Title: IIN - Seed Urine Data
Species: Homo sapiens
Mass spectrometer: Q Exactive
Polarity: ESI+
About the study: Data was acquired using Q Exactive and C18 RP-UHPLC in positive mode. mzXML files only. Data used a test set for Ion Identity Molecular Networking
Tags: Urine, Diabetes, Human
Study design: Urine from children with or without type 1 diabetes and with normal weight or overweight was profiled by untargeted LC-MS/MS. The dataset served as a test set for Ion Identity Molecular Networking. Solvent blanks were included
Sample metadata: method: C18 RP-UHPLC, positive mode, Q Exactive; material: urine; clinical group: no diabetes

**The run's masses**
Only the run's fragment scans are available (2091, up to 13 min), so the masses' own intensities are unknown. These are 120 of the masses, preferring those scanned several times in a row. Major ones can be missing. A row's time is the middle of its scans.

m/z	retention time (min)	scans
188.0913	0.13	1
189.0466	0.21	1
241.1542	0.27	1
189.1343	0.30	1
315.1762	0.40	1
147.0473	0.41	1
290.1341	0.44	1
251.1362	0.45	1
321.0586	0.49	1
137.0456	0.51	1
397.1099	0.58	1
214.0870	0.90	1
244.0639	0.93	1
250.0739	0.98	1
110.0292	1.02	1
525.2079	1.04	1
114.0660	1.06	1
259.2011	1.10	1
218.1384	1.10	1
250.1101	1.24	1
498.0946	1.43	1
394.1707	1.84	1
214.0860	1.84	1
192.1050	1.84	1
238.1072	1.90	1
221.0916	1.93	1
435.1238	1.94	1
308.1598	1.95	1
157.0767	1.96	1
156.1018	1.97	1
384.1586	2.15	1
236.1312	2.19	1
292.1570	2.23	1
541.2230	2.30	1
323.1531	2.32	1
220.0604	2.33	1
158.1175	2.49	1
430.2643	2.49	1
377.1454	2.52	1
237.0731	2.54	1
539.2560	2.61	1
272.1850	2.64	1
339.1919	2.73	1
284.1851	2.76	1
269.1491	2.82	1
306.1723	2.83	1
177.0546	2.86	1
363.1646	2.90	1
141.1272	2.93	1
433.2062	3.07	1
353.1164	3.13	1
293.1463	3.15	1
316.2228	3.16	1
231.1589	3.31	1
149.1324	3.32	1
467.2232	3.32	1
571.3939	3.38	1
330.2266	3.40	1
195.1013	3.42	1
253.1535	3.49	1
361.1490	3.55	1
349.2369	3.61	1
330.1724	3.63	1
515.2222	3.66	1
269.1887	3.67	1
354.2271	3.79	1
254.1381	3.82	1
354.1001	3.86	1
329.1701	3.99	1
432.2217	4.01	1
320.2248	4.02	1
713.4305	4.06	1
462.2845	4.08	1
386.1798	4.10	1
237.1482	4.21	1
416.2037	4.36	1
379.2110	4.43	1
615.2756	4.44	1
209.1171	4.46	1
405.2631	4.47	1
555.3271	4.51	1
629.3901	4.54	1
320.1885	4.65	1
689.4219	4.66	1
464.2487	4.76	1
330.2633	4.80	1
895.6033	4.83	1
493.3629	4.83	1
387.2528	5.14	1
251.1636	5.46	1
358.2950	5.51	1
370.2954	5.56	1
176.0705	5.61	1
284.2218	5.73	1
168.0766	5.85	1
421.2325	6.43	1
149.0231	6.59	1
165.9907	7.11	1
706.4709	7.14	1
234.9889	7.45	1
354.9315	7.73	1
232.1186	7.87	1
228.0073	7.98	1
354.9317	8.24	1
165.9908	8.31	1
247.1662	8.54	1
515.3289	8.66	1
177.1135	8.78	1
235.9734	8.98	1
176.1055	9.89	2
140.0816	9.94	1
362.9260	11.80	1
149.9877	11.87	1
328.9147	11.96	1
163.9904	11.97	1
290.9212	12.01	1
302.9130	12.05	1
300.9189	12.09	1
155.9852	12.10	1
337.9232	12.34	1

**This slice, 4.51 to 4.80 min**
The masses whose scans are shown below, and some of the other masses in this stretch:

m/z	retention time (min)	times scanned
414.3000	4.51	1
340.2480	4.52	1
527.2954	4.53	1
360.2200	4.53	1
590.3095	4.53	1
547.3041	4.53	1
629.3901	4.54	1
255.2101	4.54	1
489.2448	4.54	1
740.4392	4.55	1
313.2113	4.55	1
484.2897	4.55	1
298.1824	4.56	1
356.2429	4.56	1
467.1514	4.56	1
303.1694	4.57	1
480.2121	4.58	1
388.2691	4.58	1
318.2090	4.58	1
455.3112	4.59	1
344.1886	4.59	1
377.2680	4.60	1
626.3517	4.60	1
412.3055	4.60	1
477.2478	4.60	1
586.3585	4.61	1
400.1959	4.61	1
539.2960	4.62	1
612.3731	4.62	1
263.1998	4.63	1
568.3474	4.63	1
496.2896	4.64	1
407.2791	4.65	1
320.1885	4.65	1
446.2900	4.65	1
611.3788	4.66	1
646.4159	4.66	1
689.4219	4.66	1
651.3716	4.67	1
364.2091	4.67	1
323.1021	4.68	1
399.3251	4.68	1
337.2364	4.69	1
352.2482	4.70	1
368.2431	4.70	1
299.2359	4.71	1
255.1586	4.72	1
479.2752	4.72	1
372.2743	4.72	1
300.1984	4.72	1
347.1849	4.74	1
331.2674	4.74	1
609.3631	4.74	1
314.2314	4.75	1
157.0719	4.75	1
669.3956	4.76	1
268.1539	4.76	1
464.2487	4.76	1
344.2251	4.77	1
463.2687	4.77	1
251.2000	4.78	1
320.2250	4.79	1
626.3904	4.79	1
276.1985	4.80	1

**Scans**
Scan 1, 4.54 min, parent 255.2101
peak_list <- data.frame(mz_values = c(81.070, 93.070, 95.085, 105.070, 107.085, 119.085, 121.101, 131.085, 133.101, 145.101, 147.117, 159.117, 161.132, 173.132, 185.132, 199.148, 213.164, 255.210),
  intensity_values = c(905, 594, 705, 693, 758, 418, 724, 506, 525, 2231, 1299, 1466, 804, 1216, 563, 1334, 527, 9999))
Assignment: Ion formula C19H27+; adduct and structure open.
Peaks:
  81.070: C6H9+
  93.070: C7H9+
  95.085: C7H11+
  105.070: C8H9+
  107.085: C8H11+
  119.085: C9H11+
  121.101: C9H13+
  131.085: C10H11+
  133.101: C10H13+
  145.101: C11H13+
  147.117: C11H15+
  159.117: C12H15+ loss of C7H12
  161.132: C12H17+ loss of C7H10
  173.132: C13H17+ loss of C6H10
  185.132: C14H17+ loss of C5H10
  199.148: C15H19+ loss of C4H8
  213.164: C16H21+ loss of C3H6
  255.210: C19H27+ precursor

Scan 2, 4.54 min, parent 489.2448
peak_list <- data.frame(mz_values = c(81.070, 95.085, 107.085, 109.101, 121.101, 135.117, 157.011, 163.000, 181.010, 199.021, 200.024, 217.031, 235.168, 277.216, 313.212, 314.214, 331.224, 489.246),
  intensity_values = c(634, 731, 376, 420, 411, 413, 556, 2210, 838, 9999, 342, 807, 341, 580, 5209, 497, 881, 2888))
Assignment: [M+Na]+ of C25H38O8: Androsterone glucuronide, CC12CCC3C(CCC4CC(OC5OC(C(=O)O)C(O)C(O)C5O)CCC43C)C1CCC2=O, or an isomer much like it.
Chance of each structure for C25H38O8 [M+Na]+:
  Androsterone glucuronide, CC12CCC3C(CCC4CC(OC5OC(C(=O)O)C(O)C(O)C5O)CCC43C)C1CCC2=O (49%)
  5alpha-dihydrotestosterone 17-O-(beta-glucuronate), CC12CCC(=O)CC1CCC1C2CCC2(C)C(OC3OC(C(=O)O)C(O)C(O)C3O)CCC12 (5%)
  other (46%)
Peaks:
  81.070: C6H9+
  95.085: C7H11+
  109.101: C8H13+
  121.101: C9H13+
  135.117: C10H15+
  157.011: C4H6NaO5+
  163.000: C6H4NaO4+
  181.010: C6H6NaO5+
  199.021: C6H8NaO6+
  217.031: C6H10NaO7+
  277.216: C18H29O2+
  313.212: C19H30NaO2+
  331.224: C19H32NaO3+
  489.246: C25H38NaO8+ precursor

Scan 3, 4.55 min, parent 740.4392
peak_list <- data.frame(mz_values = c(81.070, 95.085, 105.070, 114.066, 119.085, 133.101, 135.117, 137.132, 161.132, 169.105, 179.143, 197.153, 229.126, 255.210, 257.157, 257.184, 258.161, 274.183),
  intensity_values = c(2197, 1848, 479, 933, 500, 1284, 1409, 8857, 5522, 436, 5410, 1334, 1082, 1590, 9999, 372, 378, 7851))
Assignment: Low-mass fragments fit 161.132 C12H17+, 137.132 C10H17+, 135.117 C10H15+, 133.101 C10H13+, 119.085 C9H11+, 114.066 C4H8N3O+, 95.085 C7H11+, 81.070 C6H9+.

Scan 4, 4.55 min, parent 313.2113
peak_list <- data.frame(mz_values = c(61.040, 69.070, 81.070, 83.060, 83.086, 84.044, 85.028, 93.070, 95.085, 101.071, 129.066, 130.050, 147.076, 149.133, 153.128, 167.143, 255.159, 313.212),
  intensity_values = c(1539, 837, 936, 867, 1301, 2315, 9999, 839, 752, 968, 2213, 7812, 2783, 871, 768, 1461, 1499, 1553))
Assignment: Ion formula C16H29N2O4+; adduct and structure open.
Peaks:
  69.070: C5H9+
  81.070: C6H9+
  83.060: C4H7N2+
  83.086: C6H11+
  84.044: C4H6NO+
  85.028: C4H5O2+
  93.070: C7H9+
  95.085: C7H11+
  101.071: C4H9N2O+
  129.066: C5H9N2O2+
  130.050: C5H8NO3+
  147.076: C5H11N2O3+
  149.133: C11H17+
  153.128: C10H17O+
  167.143: C11H19O+
  255.159: C14H23O4+ loss of C2H6N2
  313.212: C16H29N2O4+ precursor

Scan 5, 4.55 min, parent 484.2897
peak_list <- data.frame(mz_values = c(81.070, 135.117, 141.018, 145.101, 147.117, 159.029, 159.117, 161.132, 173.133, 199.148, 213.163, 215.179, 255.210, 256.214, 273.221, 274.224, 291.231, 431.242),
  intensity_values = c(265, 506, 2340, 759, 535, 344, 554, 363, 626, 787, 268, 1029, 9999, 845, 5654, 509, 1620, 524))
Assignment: Comes out with scan 2, and the two masses fit one molecule, C25H38O8, as [M+Na]+ there and [M+NH4]+ here. Likely Androsterone glucuronide, CC12CCC3C(CCC4CC(OC5OC(C(=O)O)C(O)C(O)C5O)CCC43C)C1CCC2=O or a close isomer (C25H38O8, [M+NH4]+). Likely class: Steroids and steroid derivatives.
Peaks:
  135.117: C10H15+
  141.018: C6H5O4+
  145.101: C11H13+
  147.117: C11H15+
  159.117: C12H15+
  173.133: C13H17+
  199.148: C15H19+
  215.179: C16H23+
  255.210: C19H27+
  273.221: C19H29O+
  291.231: C19H31O2+
  431.242: C25H35O6+ loss of 2 H2O + NH3

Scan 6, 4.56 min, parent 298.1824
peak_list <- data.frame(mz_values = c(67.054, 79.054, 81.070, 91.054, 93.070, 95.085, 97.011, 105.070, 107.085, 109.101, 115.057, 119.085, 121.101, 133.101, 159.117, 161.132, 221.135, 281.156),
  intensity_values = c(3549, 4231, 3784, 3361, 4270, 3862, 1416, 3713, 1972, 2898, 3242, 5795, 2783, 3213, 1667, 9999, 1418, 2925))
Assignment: The ion is best explained as C16H28NO2S+.
Peaks:
  67.054: C5H7+
  79.054: C6H7+
  81.070: C6H9+
  91.054: C7H7+
  93.070: C7H9+
  95.085: C7H11+
  97.011: C5H5S+
  105.070: C8H9+
  107.085: C8H11+
  109.101: C8H13+
  115.057: C6H11S+
  119.085: C9H11+
  121.101: C9H13+
  133.101: C10H13+
  159.117: C12H15+
  161.132: C12H17+
  281.156: C16H25O2S+ loss of NH3

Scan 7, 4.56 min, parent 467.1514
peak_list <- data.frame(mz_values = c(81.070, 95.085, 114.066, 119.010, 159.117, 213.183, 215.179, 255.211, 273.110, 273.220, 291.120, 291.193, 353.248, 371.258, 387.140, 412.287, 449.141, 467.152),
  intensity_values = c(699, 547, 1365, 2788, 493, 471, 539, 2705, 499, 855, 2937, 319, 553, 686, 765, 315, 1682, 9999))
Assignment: Ion formula C20H28NaO11+; adduct and structure open.
Peaks:
  81.070: C6H9+
  95.085: C7H11+
  119.010: C5H4NaO2+
  159.117: C12H15+
  215.179: C16H23+
  273.110: C14H18NaO4+
  291.120: C14H20NaO5+
  387.140: C19H24NaO7+ loss of CH4O4
  449.141: C20H26NaO10+ loss of H2O
  467.152: C20H28NaO11+ precursor

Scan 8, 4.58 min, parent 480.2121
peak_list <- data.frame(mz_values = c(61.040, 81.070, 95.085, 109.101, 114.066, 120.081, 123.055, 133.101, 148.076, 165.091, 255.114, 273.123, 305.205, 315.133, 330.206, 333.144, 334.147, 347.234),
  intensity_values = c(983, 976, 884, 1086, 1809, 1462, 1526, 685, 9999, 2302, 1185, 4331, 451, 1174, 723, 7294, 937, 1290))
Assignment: Best ion formula, uncertain: C26H30N3O6+.
Peaks:
  81.070: C6H9+
  95.085: C7H11+
  109.101: C8H13+
  114.066: C4H8N3O+
  120.081: C8H10N+
  123.055: C6H7N2O+
  133.101: C10H13+
  148.076: C9H10NO+
  165.091: C10H13O2+
  255.114: C15H15N2O2+
  273.123: C15H17N2O3+
  315.133: C17H19N2O4+
  333.144: C17H21N2O5+
  347.234: C23H29N3+•

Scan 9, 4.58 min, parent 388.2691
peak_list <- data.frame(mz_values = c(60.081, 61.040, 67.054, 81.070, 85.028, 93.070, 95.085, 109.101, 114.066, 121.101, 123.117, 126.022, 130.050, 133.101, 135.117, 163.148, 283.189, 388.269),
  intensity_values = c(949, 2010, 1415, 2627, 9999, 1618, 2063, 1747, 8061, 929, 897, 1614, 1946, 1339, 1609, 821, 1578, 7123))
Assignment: Lipid: CAR 13:1;O2 (C20H37NO6, [M+H]+).
Peaks:
  60.081: C3H10N+
  67.054: C5H7+
  81.070: C6H9+
  85.028: C4H5O2+
  93.070: C7H9+
  95.085: C7H11+
  109.101: C8H13+
  121.101: C9H13+
  123.117: C9H15+
  130.050: C5H8NO3+
  133.101: C10H13+
  135.117: C10H15+
  163.148: C12H19+
  283.189: C16H27O4+
  388.269: C20H38NO6+ precursor

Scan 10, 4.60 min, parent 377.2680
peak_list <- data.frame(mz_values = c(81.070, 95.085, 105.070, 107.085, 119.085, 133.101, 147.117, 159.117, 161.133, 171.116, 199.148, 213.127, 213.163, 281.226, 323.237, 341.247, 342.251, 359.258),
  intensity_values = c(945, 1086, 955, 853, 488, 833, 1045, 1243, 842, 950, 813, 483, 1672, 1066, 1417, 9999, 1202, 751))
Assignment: Ion formula C23H37O4+; adduct and structure open. Likely class: Steroids and steroid derivatives.
Peaks:
  81.070: C6H9+
  95.085: C7H11+
  105.070: C8H9+
  107.085: C8H11+
  119.085: C9H11+
  133.101: C10H13+
  147.117: C11H15+
  159.117: C12H15+
  161.133: C12H17+
  171.116: C13H15+
  199.148: C15H19+
  213.163: C16H21+
  281.226: C21H29+
  323.237: C23H31O+ loss of 3 H2O
  341.247: C23H33O2+ loss of 2 H2O
  359.258: C23H35O3+ loss of H2O

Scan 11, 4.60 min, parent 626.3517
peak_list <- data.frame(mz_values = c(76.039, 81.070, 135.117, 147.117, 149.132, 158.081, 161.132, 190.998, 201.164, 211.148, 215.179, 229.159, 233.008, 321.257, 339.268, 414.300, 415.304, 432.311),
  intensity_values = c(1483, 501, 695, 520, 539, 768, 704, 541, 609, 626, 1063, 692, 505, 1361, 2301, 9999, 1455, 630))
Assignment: Likely formula C32H51NO11 ([M+H]+, ion C32H52NO11+). Likely class: Steroids and steroid derivatives.
Chance of each structure for C32H51NO11 [M+H]+:
  Glycochenodeoxycholic acid 3-glucuronide, CC(CCC(=O)NCC(=O)O)C1CCC2C3C(O)CC4CC(OC5OC(C(=O)O)C(O)C(O)C5O)CCC4(C)C3CCC12C (17%)
  CC(CCC(=O)NCC(=O)O)C1CCC2C3CCC4CC(OC5OC(C(=O)O)C(O)C(O)C5O)CCC4(C)C3CC(O)C12C (in silico) (12%)
  other (71%)
Peaks:
  76.039: C2H6NO2+
  81.070: C6H9+
  135.117: C10H15+
  147.117: C11H15+
  149.132: C11H17+
  158.081: C7H12NO3+
  161.132: C12H17+
  201.164: C15H21+
  211.148: C16H19+
  215.179: C16H23+
  229.159: C16H21O+
  321.257: C24H33+
  339.268: C24H35O+
  414.300: C26H40NO3+
  432.311: C26H42NO4+

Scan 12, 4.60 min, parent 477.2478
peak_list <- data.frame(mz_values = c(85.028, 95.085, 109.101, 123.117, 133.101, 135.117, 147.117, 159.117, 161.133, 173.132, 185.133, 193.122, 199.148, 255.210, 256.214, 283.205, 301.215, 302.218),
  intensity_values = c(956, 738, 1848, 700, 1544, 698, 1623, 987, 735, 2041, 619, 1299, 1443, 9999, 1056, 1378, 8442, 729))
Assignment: Ion formula C26H37O8+; adduct and structure open.
Peaks:
  85.028: C4H5O2+
  95.085: C7H11+
  109.101: C8H13+
  123.117: C9H15+
  133.101: C10H13+
  135.117: C10H15+
  147.117: C11H15+
  159.117: C12H15+
  161.133: C12H17+
  173.132: C13H17+
  185.133: C14H17+
  193.122: C12H17O2+
  199.148: C15H19+
  255.210: C19H27+
  283.205: C20H27O+
  301.215: C20H29O2+

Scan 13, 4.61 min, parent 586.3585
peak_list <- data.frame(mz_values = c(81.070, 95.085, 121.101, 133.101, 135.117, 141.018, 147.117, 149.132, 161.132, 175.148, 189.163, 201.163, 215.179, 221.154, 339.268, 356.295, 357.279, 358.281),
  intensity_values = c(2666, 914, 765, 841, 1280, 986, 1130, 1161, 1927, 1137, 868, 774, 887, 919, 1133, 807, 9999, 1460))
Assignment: Likely formula C30H48O10 ([M+NH4]+, ion C30H52NO10+). Likely class: Steroids and steroid derivatives.
Chance of each structure for C30H48O10 [M+NH4]+:
  CC(CCC(=O)O)C1CCC2C3C(O)CC4CC(OC5OC(C(=O)O)C(O)C(O)C5O)CCC4(C)C3CCC12C (14%)
  chenodeoxycholoyl-24-O-(beta-glucuronate), CC(CCC(=O)OC1OC(C(=O)O)C(O)C(O)C1O)C1CCC2C3C(O)CC4CC(O)CCC4(C)C3CCC12C (11%)
  hyodeoxycholate 6-O-(beta-glucuronate), CC(CCC(=O)O)C1CCC2C3CC(OC4OC(C(=O)O)C(O)C(O)C4O)C4CC(O)CCC4(C)C3CCC12C (6%)
  deoxycholic acid 3-glucuronide, CC(CCC(=O)O)C1CCC2C3CCC4CC(OC5OC(C(=O)O)C(O)C(O)C5O)CCC4(C)C3CC(O)C12C (5%)
  other (64%)
Peaks:
  81.070: C6H9+
  95.085: C7H11+
  121.101: C9H13+
  133.101: C10H13+
  135.117: C10H15+
  141.018: C6H5O4+
  147.117: C11H15+
  149.132: C11H17+
  161.132: C12H17+
  175.148: C13H19+
  189.163: C14H21+
  201.163: C15H21+
  215.179: C16H23+
  221.154: C14H21O2+
  356.295: C24H38NO+
  357.279: C24H37O2+

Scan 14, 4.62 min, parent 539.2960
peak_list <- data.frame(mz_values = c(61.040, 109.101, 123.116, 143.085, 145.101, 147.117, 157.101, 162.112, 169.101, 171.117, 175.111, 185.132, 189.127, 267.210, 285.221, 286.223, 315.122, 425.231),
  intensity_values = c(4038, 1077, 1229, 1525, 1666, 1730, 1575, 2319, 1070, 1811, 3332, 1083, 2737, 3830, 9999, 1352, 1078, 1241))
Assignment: Formula candidates: C27H43N2O9+ 0.40. Low-mass fragments fit 171.117 C13H15+, 169.101 C13H13+, 162.112 C7H16NO3+, 157.101 C12H13+, 147.117 C11H15+, 145.101 C11H13+, 143.085 C11H11+, 123.116 C9H15+, 109.101 C8H13+.

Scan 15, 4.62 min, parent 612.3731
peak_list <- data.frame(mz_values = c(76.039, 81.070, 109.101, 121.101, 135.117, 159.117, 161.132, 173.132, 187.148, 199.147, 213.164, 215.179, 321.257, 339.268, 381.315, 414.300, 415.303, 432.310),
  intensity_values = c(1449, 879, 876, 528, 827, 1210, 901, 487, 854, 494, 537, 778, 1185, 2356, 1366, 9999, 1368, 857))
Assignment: Tentatively CC(CCC(=O)NCC(=O)O)C1CCC2C3CCC4CC(OC5OC(CO)C(O)C(O)C5O)CCC4(C)C3CC(O)C12C or a related isomer (C32H53NO10, [M+H]+).
Chance of each structure for C32H53NO10 [M+H]+:
  CC(CCC(=O)NCC(=O)O)C1CCC2C3CCC4CC(OC5OC(CO)C(O)C(O)C5O)CCC4(C)C3CC(O)C12C (33%)
  other (67%)
Peaks:
  76.039: C2H6NO2+
  81.070: C6H9+
  109.101: C8H13+
  121.101: C9H13+
  135.117: C10H15+
  159.117: C12H15+
  161.132: C12H17+
  173.132: C13H17+
  187.148: C14H19+
  199.147: C15H19+
  213.164: C16H21+
  215.179: C16H23+
  321.257: C24H33+
  339.268: C24H35O+
  381.315: C27H41O+
  414.300: C26H40NO3+
  432.310: C26H42NO4+

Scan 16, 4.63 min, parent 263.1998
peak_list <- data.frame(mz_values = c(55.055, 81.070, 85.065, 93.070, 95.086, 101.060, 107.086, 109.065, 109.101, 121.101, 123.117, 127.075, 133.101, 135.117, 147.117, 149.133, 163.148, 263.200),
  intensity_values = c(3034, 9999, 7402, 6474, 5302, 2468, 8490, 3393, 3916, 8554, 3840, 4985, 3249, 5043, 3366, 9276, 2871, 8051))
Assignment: Ion formula C17H27O2+; adduct and structure open.
Peaks:
  55.055: C4H7+
  81.070: C6H9+
  85.065: C5H9O+
  93.070: C7H9+
  95.086: C7H11+
  101.060: C5H9O2+
  107.086: C8H11+
  109.065: C7H9O+
  109.101: C8H13+
  121.101: C9H13+
  123.117: C9H15+
  127.075: C7H11O2+
  133.101: C10H13+
  135.117: C10H15+
  147.117: C11H15+
  149.133: C11H17+
  163.148: C12H19+
  263.200: C17H27O2+ precursor

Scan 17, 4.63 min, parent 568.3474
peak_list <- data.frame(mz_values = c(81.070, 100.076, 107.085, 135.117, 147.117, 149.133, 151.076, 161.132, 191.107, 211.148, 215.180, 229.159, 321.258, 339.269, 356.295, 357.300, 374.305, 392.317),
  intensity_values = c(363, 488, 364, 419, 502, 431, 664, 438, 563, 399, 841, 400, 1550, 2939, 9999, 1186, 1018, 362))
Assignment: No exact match. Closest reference: a known compound, CC(CCC(=O)O)C1CCC2C3CCC4CC(OC5OC(C(=O)O)C(O)C(O)C5O)CCC4(C)C3CC(O)C12C ([M+H]+ 569.3320), shifted by -0.9840 (+HN -O). Ion C30H50NO9+, neutral C30H49NO9. The link is tentative.
Peaks:
  107.085: C8H11+
  135.117: C10H15+
  147.117: C11H15+
  149.133: C11H17+
  161.132: C12H17+
  211.148: C16H19+
  215.180: C16H23+
  229.159: C16H21O+
  339.269: C24H35O+
  356.295: C24H38NO+

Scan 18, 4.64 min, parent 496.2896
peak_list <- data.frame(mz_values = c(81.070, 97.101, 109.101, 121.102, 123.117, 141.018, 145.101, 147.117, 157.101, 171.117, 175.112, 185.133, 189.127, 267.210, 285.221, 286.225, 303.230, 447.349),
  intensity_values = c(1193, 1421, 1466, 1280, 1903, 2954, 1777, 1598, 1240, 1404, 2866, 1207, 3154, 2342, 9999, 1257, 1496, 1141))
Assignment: Likely formula C26H38O8 ([M+NH4]+, ion C26H42NO8+).
Peaks:
  81.070: C6H9+
  97.101: C7H13+
  109.101: C8H13+
  121.102: C9H13+
  123.117: C9H15+
  141.018: C6H5O4+
  145.101: C11H13+
  147.117: C11H15+
  157.101: C12H13+
  171.117: C13H15+
  175.112: C12H15O+
  185.133: C14H17+
  189.127: C13H17O+
  267.210: C20H27+
  285.221: C20H29O+
  303.230: C20H31O2+

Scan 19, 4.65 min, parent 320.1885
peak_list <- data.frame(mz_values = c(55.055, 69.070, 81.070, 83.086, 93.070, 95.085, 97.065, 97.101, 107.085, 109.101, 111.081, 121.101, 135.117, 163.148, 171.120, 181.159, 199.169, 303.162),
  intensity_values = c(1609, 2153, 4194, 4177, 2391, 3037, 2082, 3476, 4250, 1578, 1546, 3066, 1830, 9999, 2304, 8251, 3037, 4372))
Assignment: Ion formula C15H30NO4S+; adduct and structure open. Likely class: Carboxylic acids and derivatives.
Peaks:
  55.055: C4H7+
  69.070: C5H9+
  81.070: C6H9+
  83.086: C6H11+
  93.070: C7H9+
  95.085: C7H11+
  97.065: C6H9O+
  97.101: C7H13+
  107.085: C8H11+
  109.101: C8H13+
  111.081: C7H11O+
  121.101: C9H13+
  135.117: C10H15+
  163.148: C12H19+
  171.120: C10H19S+
  181.159: C12H21O+
  199.169: C12H23O2+
  303.162: C15H27O4S+ loss of NH3

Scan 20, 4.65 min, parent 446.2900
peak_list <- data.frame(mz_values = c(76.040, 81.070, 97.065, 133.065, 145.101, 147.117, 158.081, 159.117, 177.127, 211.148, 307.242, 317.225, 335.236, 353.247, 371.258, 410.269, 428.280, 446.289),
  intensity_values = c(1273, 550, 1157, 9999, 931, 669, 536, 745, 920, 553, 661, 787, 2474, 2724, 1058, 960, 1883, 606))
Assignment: Ion formula C26H40NO5+; adduct and structure open. Likely class: Steroids and steroid derivatives.
Peaks:
  76.040: C2H6NO2+
  81.070: C6H9+
  97.065: C6H9O+
  133.065: C9H9O+
  145.101: C11H13+
  147.117: C11H15+
  158.081: C7H12NO3+
  159.117: C12H15+
  177.127: C12H17O+
  211.148: C16H19+
  307.242: C23H31+
  317.225: C24H29+
  335.236: C24H31O+
  353.247: C24H33O2+ loss of C2H7NO3
  371.258: C24H35O3+ loss of C2H5NO2
  410.269: C26H36NO3+ loss of 2 H2O
  428.280: C26H38NO4+ loss of H2O
  446.289: C26H40NO5+ precursor

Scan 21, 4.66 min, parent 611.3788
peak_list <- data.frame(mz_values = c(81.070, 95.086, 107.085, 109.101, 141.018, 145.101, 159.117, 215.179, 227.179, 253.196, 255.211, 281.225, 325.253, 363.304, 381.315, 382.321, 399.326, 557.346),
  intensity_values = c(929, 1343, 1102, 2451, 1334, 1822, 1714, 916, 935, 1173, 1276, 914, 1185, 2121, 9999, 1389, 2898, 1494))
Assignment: Ion formula C33H55O10+; adduct and structure open. Likely class: Steroids and steroid derivatives.
Peaks:
  81.070: C6H9+
  95.086: C7H11+
  107.085: C8H11+
  109.101: C8H13+
  141.018: C6H5O4+
  145.101: C11H13+
  159.117: C12H15+
  215.179: C16H23+
  227.179: C17H23+
  253.196: C19H25+
  255.211: C19H27+
  281.225: C21H29+
  325.253: C23H33O+
  381.315: C27H41O+
  399.326: C27H43O2+
  557.346: C33H49O7+ loss of 3 H2O

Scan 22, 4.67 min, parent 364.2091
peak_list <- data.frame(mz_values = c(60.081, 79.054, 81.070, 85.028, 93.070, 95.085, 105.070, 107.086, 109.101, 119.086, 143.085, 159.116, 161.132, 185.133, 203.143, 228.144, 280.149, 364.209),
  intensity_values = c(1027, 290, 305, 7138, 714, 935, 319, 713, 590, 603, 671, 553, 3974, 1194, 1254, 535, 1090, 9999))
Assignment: Low-mass fragments fit 161.132 C12H17+, 159.116 C12H15+, 143.085 C11H11+, 119.086 C9H11+, 109.101 C8H13+, 107.086 C8H11+, 95.085 C7H11+, 93.070 C7H9+, 85.028 C4H5O2+, 60.081 C3H10N+. Possible markers: 85.028 (the acylcarnitine marker).

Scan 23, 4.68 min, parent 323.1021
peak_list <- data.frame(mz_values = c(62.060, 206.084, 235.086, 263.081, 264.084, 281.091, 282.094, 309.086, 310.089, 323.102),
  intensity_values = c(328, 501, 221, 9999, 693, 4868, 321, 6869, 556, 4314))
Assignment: [M+H]+ of C18H14N2O4; best candidate, uncertain: COC(=O)c1cc2c([nH]c3ccccc32)c(-c2ccc(CO)o2)n1.
Chance of each structure for C18H14N2O4 [M+H]+:
  COC(=O)c1cc2c([nH]c3ccccc32)c(-c2ccc(CO)o2)n1 (63%)
  other (37%)
Peaks:
  263.081: C16H11N2O2+ loss of C2H4O2
  281.091: C16H13N2O3+ loss of C2H2O
  309.086: C17H13N2O4+ loss of CH2
  323.102: C18H15N2O4+ precursor

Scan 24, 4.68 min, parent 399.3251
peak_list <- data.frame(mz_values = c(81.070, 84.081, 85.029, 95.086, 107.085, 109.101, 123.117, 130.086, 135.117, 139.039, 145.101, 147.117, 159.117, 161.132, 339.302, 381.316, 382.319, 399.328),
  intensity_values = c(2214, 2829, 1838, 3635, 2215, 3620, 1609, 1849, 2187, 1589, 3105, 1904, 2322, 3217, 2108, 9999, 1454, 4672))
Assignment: Formula only (level 4): ion C27H43O2+; adduct uncertain.
Peaks:
  81.070: C6H9+
  85.029: C4H5O2+
  95.086: C7H11+
  107.085: C8H11+
  109.101: C8H13+
  123.117: C9H15+
  135.117: C10H15+
  145.101: C11H13+
  147.117: C11H15+
  159.117: C12H15+
  161.132: C12H17+
  381.316: C27H41O+ loss of H2O
  399.328: C27H43O2+ precursor

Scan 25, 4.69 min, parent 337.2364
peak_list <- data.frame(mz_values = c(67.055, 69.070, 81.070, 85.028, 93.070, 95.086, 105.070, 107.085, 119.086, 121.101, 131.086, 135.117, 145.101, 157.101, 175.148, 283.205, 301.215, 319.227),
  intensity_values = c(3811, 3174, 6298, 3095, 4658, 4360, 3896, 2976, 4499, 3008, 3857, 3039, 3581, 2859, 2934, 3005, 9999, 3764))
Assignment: Ion formula C20H33O4+; adduct and structure open.
Peaks:
  67.055: C5H7+
  69.070: C5H9+
  81.070: C6H9+
  85.028: C4H5O2+
  93.070: C7H9+
  95.086: C7H11+
  105.070: C8H9+
  107.085: C8H11+
  119.086: C9H11+
  121.101: C9H13+
  131.086: C10H11+
  135.117: C10H15+
  145.101: C11H13+
  157.101: C12H13+
  175.148: C13H19+
  283.205: C20H27O+ loss of 3 H2O
  301.215: C20H29O2+ loss of 2 H2O
  319.227: C20H31O3+ loss of H2O

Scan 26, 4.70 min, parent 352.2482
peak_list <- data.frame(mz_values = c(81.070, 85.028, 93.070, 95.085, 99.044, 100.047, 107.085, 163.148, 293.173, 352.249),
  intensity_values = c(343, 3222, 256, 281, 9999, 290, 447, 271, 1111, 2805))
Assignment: Ion formula C20H34NO4+; adduct and structure open.
Peaks:
  85.028: C4H5O2+
  99.044: C5H7O2+
  107.085: C8H11+
  293.173: C17H25O4+ loss of C3H9N
  352.249: C20H34NO4+ precursor

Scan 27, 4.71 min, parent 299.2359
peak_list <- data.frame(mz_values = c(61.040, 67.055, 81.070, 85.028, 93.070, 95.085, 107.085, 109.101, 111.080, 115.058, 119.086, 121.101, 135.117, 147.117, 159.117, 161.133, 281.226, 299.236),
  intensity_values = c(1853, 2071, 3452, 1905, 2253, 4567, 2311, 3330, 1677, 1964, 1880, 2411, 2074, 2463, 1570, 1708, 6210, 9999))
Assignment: Ion formula C21H31O+; adduct and structure open. Likely class: Steroids and steroid derivatives.
Peaks:
  67.055: C5H7+
  81.070: C6H9+
  93.070: C7H9+
  95.085: C7H11+
  107.085: C8H11+
  109.101: C8H13+
  111.080: C7H11O+
  119.086: C9H11+
  121.101: C9H13+
  135.117: C10H15+
  147.117: C11H15+
  159.117: C12H15+
  161.133: C12H17+
  281.226: C21H29+ loss of H2O
  299.236: C21H31O+ precursor

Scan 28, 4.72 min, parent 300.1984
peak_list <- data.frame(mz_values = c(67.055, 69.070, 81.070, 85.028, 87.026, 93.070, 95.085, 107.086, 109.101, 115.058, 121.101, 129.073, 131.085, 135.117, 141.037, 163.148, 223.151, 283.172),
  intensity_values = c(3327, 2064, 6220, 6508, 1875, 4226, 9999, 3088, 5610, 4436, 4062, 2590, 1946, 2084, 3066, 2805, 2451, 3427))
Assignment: Best ion formula, uncertain: C16H30NO2S+.
Peaks:
  67.055: C5H7+
  69.070: C5H9+
  81.070: C6H9+
  85.028: C4H5O2+
  87.026: C4H7S+
  93.070: C7H9+
  95.085: C7H11+
  107.086: C8H11+
  109.101: C8H13+
  115.058: C6H11S+
  121.101: C9H13+
  129.073: C7H13S+
  131.085: C10H11+
  135.117: C10H15+
  141.037: C7H9OS+
  163.148: C12H19+
  223.151: C14H23S+ loss of C2H7NO2
  283.172: C16H27O2S+ loss of NH3

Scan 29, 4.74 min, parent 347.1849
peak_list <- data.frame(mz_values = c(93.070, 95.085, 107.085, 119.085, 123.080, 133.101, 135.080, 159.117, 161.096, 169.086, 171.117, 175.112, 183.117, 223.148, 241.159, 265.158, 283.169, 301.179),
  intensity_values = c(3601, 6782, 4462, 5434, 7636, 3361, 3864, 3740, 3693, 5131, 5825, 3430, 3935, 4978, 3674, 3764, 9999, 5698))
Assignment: Ion formula C20H27O5+; adduct and structure open.
Peaks:
  93.070: C7H9+
  95.085: C7H11+
  107.085: C8H11+
  119.085: C9H11+
  123.080: C8H11O+
  133.101: C10H13+
  135.080: C9H11O+
  159.117: C12H15+
  161.096: C11H13O+
  169.086: C9H13O3+
  171.117: C13H15+
  175.112: C12H15O+
  183.117: C14H15+
  223.148: C17H19+
  241.159: C17H21O+
  265.158: C19H21O+
  283.169: C19H23O2+ loss of CH2O2 + H2O
  301.179: C19H25O3+ loss of CH2O2

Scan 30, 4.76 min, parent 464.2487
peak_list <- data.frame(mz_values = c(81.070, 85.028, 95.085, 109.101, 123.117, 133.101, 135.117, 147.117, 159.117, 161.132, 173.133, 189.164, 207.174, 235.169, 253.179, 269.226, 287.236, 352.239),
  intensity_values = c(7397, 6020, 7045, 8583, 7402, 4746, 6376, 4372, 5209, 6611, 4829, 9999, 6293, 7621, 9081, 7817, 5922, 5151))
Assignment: Best ion formula, uncertain: C21H38NO10+.
Peaks:
  81.070: C6H9+
  85.028: C4H5O2+
  95.085: C7H11+
  109.101: C8H13+
  123.117: C9H15+
  133.101: C10H13+
  135.117: C10H15+
  147.117: C11H15+
  159.117: C12H15+
  161.132: C12H17+
  173.133: C13H17+
  189.164: C14H21+
  207.174: C14H23O+
  235.169: C15H23O2+
  253.179: C15H25O3+
  269.226: C20H29+
  287.236: C20H31O+

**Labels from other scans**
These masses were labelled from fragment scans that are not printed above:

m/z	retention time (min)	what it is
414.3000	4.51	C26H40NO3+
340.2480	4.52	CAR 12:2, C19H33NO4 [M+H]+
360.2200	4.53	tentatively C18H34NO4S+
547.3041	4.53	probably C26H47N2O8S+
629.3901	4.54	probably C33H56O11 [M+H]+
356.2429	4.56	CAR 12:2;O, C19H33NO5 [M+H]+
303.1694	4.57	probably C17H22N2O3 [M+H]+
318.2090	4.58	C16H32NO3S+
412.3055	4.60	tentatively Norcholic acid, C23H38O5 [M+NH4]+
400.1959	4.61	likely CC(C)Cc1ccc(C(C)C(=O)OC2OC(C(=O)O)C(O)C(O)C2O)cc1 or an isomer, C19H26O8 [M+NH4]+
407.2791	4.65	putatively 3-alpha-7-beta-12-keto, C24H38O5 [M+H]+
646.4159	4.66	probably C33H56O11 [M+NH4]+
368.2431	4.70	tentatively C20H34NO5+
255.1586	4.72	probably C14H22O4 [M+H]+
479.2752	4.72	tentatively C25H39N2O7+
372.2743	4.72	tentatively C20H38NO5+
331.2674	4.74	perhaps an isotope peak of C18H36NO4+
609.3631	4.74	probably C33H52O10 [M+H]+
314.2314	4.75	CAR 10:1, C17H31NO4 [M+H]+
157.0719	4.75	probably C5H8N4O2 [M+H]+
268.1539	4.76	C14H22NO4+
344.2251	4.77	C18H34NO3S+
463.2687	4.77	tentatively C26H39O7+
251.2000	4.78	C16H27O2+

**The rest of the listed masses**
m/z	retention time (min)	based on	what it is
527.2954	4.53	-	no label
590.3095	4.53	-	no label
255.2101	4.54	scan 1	C19H27+
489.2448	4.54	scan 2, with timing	probably [M+Na]+ of the molecule that gives 484.2897 (likely Androsterone glucuronide or an isomer)
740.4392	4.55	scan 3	no label
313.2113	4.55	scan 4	C16H29N2O4+
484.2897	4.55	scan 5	likely Androsterone glucuronide or an isomer, C25H38O8 [M+NH4]+
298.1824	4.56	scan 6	C16H28NO2S+
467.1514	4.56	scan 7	C20H28NaO11+
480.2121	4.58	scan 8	tentatively C26H30N3O6+
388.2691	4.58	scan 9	CAR 13:1;O2, C20H37NO6 [M+H]+
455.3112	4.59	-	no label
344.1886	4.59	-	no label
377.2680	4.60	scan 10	C23H37O4+
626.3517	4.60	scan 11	probably C32H51NO11 [M+H]+
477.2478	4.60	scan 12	C26H37O8+
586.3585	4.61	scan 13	probably C30H48O10 [M+NH4]+
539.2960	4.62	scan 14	no label
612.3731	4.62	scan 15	tentatively CC(CCC(=O)NCC(=O)O)C1CCC2C3CCC4CC(OC5OC(CO)C(O)C(O)C5O)CCC4(C)C3CC(O)C12C or an isomer, C32H53NO10 [M+H]+
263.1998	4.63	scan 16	C17H27O2+
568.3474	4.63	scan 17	probably C30H49NO9 [M+H]+
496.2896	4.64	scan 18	probably C26H38O8 [M+NH4]+
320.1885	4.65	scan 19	C15H30NO4S+
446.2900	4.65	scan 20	C26H40NO5+
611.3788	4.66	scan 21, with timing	probably [M+H-H2O]+ of the molecule that gives 646.4159 (C33H56O11)
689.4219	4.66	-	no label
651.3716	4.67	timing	probably [M+Na]+ of the molecule that gives 646.4159 (C33H56O11)
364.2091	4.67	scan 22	no label
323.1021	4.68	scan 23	tentatively COC(=O)c1cc2c([nH]c3ccccc32)c(-c2ccc(CO)o2)n1, C18H14N2O4 [M+H]+
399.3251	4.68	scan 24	C27H43O2+
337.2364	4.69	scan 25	C20H33O4+
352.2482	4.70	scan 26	C20H34NO4+
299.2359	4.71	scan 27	C21H31O+
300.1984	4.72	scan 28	tentatively C16H30NO2S+
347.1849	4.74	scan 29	C20H27O5+
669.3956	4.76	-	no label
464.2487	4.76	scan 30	tentatively C21H38NO10+
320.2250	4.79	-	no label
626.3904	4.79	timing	probably [M+NH4]+ of the molecule that gives 609.3631 (C33H52O10)
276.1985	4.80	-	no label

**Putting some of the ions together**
- At 4.55 min, 2 masses probably come from one molecule, likely Androsterone glucuronide or an isomer (C25H38O8): 484.2897 [M+NH4]+ and 489.2448 [M+Na]+.
- At 4.66 min, 3 masses probably come from one molecule, C33H56O11: 646.4159 [M+NH4]+, 651.3716 [M+Na]+ and 611.3788 [M+H-H2O]+.
- At 4.74 min, 2 masses probably come from one molecule, C33H52O10: 609.3631 [M+H]+ and 626.3904 [M+NH4]+.